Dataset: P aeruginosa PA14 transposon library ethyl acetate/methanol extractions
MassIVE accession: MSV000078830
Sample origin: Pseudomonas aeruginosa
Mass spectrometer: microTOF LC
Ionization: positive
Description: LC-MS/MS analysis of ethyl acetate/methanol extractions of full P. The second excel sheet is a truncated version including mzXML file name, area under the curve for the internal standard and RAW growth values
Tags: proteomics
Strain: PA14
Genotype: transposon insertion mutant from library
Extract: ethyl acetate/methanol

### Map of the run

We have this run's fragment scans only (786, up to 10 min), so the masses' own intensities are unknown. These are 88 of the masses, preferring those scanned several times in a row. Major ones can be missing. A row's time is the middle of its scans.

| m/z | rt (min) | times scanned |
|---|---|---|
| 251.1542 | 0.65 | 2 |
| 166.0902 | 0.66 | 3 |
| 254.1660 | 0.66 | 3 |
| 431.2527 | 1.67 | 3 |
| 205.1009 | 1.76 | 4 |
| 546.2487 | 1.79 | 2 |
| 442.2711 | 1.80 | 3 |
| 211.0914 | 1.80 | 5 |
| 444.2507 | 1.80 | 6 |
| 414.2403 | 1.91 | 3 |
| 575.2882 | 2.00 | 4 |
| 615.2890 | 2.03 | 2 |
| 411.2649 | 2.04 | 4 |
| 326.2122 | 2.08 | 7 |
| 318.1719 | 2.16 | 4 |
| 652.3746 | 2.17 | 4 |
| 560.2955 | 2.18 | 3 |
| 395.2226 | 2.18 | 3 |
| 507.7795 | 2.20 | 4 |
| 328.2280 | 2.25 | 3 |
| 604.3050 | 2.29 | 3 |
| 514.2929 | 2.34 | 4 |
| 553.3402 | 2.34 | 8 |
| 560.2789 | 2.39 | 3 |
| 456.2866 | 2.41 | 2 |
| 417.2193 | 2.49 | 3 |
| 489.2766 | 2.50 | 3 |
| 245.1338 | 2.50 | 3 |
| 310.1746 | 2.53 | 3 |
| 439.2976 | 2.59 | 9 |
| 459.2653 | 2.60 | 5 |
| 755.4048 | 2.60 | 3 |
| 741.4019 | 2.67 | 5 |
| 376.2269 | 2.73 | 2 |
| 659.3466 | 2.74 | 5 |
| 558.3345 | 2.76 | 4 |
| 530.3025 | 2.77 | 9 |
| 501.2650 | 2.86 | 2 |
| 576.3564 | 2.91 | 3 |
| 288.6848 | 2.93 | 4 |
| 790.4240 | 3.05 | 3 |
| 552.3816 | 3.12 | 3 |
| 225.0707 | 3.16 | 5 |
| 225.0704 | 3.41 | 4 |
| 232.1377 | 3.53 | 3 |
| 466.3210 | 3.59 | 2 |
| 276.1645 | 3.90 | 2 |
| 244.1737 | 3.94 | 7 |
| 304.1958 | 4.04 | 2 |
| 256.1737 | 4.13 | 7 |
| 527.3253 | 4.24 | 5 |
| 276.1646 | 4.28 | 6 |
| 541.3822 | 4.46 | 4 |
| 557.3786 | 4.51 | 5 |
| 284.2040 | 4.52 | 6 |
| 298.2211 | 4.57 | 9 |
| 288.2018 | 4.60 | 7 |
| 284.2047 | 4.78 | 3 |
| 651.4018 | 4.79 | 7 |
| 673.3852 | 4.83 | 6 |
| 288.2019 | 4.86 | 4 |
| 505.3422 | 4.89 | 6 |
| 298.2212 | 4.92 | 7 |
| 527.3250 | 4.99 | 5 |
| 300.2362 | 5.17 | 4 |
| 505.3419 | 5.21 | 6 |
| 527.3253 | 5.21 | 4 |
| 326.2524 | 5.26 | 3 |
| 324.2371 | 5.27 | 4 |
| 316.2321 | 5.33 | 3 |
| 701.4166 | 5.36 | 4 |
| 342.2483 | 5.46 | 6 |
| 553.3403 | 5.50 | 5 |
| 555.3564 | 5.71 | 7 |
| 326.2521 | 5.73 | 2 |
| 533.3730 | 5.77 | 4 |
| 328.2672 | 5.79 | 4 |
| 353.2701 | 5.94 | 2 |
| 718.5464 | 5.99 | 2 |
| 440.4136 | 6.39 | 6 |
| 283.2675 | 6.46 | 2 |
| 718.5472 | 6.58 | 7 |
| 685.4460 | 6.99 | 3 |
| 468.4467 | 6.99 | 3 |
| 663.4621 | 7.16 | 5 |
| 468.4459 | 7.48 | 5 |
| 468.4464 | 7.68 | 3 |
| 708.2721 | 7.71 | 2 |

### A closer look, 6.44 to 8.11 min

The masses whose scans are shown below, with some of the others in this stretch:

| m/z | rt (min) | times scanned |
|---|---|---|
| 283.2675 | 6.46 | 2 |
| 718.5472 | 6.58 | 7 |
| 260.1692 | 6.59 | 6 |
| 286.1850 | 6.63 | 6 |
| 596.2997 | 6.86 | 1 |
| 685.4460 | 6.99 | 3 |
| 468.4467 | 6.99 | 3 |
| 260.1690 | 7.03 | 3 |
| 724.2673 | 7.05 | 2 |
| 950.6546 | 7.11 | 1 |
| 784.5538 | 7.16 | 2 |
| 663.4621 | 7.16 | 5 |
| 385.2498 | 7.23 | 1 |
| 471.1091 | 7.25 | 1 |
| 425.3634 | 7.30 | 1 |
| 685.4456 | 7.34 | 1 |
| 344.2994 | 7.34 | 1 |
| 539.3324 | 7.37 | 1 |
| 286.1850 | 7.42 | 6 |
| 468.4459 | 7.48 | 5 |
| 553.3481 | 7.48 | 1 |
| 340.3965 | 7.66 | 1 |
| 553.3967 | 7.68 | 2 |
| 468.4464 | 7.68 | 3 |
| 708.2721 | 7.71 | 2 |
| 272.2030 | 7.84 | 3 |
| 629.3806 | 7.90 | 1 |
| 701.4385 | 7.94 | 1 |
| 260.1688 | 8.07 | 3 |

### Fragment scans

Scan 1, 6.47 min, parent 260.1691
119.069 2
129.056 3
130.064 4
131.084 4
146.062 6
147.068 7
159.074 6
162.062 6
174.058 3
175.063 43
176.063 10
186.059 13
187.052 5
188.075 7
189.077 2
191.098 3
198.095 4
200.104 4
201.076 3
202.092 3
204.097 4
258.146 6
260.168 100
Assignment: Likely calcium adduct ion: CaC15H26N+. A better scan would help confirm this. (p = 0.65)

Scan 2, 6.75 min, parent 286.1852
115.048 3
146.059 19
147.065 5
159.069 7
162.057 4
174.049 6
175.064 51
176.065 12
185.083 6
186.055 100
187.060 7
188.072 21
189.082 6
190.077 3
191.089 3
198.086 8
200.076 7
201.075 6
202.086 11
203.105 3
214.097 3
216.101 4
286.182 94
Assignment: Likely calcium adduct ion: CaC17H28N+. (p = 0.81)

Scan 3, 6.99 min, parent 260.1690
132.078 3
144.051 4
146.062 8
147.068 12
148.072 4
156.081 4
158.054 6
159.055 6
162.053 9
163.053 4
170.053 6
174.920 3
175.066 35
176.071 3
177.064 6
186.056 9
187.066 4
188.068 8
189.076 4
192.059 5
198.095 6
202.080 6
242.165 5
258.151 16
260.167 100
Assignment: Likely calcium adduct ion: CaC15H26N+. A better scan would help confirm this. (p = 0.70)

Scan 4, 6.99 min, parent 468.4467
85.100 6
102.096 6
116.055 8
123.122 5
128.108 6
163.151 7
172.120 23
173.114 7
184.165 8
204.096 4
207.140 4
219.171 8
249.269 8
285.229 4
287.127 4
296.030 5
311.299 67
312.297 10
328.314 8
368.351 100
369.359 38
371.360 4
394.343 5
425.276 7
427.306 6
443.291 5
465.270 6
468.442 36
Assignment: Tentative composition C29H58NO3+. A better scan would help confirm this. (p = 0.73).
Peak assignments: 468.442 C29H58NO3+ (precursor) | 368.351 C23H46NO2+ (C6H12O lost) | 128.108 C7H14NO+ | 85.100 C6H13+

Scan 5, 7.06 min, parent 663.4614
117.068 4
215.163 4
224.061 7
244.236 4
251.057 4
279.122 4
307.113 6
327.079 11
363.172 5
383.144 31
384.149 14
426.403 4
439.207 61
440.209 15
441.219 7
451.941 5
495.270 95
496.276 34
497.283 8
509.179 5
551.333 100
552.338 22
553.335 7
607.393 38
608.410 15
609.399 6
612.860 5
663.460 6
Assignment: Likely Tris(2,4-di-tert-butylphenyl)phosphate, CC(C)(C)c1ccc(OP(=O)(Oc2ccc(C(C)(C)C)cc2C(C)(C)C)Oc2ccc(C(C)(C)C)cc2C(C)(C)C)c(C(C)(C)C)c1 (C42H63O4P, [M+H]+). (p = 0.81).
Peak assignments: 663.460 C42H64O4P+ (precursor) | 607.393 C38H56O4P+ (C4H8 lost) | 551.333 C34H48O4P+ (C8H16 lost) | 497.283 C30H42O4P+ (C12H22 lost) | 495.270 C30H40O4P+ (C12H24 lost) | 441.219 C26H34O4P+ | 439.207 C26H32O4P+ | 383.144 C22H24O4P+ | 307.113 C23H15O+ | 117.068 C9H9+
Candidates for C42H63O4P [M+H]+, with the chance of each: Tris(2,4-di-tert-butylphenyl)phosphate, CC(C)(C)c1ccc(OP(=O)(Oc2ccc(C(C)(C)C)cc2C(C)(C)C)Oc2ccc(C(C)(C)C)cc2C(C)(C)C)c(C(C)(C)C)c1 0.81 | other 0.19

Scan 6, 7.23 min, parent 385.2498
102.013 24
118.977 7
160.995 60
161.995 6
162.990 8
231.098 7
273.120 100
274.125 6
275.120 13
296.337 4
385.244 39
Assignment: Ion C19H37N4S2+, likely [M+H]+ of C19H36N4S2; structure open. (p = 0.71).
Peak assignments: 385.244 C19H37N4S2+ (precursor) | 273.120 C11H21N4S2+ (C8H16 lost) | 231.098 C10H19N2S2+ (C9H18N2 lost)
Candidates for C19H36N4S2 [M+H]+, with the chance of each: 6-(dioctylamino)-1H-1,3,5-triazine-2,4-dithione, CCCCCCCCN(CCCCCCCC)c1nc(=S)[nH]c(=S)[nH]1 0.10 | 6-[bis(2-ethylhexyl)amino]-1H-1,3,5-triazine-2,4-dithione, CCCCC(CC)CN(CC(CC)CCCC)c1nc(=S)[nH]c(=S)[nH]1 0.06 | other 0.84

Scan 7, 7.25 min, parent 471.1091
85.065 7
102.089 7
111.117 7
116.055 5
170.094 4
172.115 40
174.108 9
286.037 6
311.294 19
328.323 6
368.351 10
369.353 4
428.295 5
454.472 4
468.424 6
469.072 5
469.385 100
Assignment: Tentative composition C26H16N4NaO4+. Another ion of the same compound would help confirm this. Some main peaks are unassigned, so the spectrum may be mixed.

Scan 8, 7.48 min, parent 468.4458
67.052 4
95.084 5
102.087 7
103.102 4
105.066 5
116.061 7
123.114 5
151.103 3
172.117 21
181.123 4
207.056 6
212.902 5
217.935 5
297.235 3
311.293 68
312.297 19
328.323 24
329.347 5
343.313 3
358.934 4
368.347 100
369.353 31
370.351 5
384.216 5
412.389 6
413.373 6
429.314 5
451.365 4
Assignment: Tentatively CCCCCCCCCCCCCCCCCC(=O)OCCN1C(C)(C)CC(O)CC1(C)C or a related isomer (C29H57NO3, [M+H]+). (p = 0.60).
Peak assignments: 328.323 C20H42NO2+ (C9H16O lost) | 311.293 C20H39O2+ (C9H19NO lost) | 181.123 C11H17O2+ | 95.084 C7H11+

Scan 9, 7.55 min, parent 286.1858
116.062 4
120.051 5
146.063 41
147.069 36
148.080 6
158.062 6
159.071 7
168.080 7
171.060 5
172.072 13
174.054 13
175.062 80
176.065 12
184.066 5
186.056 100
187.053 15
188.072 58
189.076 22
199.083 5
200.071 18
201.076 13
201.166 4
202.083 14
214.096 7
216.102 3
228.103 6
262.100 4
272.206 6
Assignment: Likely calcium adduct ion: CaC15H29NNa+. (p = 0.79)

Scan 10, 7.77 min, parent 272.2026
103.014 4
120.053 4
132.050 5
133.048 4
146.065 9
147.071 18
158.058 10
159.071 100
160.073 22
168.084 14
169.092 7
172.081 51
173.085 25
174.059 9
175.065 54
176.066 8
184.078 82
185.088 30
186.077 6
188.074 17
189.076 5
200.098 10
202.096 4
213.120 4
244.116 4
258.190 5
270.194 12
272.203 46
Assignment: Tentative composition C18H26NO+. A better scan would help confirm this. Some main peaks are unassigned, so the spectrum may be mixed.

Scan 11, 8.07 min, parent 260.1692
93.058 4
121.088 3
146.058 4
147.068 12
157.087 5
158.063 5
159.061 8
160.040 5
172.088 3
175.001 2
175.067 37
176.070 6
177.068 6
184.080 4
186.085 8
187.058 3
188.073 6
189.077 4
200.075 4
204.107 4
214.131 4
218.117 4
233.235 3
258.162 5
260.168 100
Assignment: Likely calcium adduct ion: CaC15H26N+. A better scan would help confirm this. (p = 0.77)

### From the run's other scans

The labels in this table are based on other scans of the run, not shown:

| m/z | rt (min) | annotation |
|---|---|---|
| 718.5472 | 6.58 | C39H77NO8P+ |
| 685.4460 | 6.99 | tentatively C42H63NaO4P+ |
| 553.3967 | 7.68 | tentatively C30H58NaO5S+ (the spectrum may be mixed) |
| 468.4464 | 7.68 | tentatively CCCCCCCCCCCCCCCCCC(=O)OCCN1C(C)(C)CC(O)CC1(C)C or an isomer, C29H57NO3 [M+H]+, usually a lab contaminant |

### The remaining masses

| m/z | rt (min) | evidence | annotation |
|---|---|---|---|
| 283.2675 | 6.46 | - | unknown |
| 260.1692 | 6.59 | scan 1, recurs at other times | probably a calcium adduct ion (perhaps background, or a peak's tail) |
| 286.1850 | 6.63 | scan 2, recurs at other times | probably a calcium adduct ion (perhaps background, or a peak's tail) |
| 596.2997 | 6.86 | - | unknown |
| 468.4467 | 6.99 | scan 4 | tentatively C29H58NO3+ |
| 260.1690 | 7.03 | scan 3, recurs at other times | probably a calcium adduct ion (perhaps background, or a peak's tail) |
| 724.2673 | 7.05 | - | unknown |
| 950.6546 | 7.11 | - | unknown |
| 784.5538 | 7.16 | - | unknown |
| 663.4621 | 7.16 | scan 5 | likely Tris(2,4-di-tert-butylphenyl)phosphate, C42H63O4P [M+H]+, usually a lab contaminant |
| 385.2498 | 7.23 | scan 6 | probably C19H36N4S2 [M+H]+ |
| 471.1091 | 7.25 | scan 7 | tentatively C26H16N4NaO4+ (the spectrum may be mixed) |
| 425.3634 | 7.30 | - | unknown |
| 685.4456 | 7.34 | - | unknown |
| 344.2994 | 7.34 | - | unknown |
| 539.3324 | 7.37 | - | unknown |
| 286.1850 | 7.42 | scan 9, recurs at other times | probably a calcium adduct ion (perhaps background, or a peak's tail) |
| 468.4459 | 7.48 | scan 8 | tentatively CCCCCCCCCCCCCCCCCC(=O)OCCN1C(C)(C)CC(O)CC1(C)C or an isomer, C29H57NO3 [M+H]+, usually a lab contaminant |
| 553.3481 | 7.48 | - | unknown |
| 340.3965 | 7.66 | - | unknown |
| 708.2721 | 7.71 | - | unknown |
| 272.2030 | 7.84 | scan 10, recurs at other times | tentatively C18H26NO+ (the spectrum may be mixed) (perhaps background, or a peak's tail) |
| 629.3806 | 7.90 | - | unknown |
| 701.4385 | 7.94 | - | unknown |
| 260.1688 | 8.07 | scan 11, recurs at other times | probably a calcium adduct ion (perhaps background, or a peak's tail) |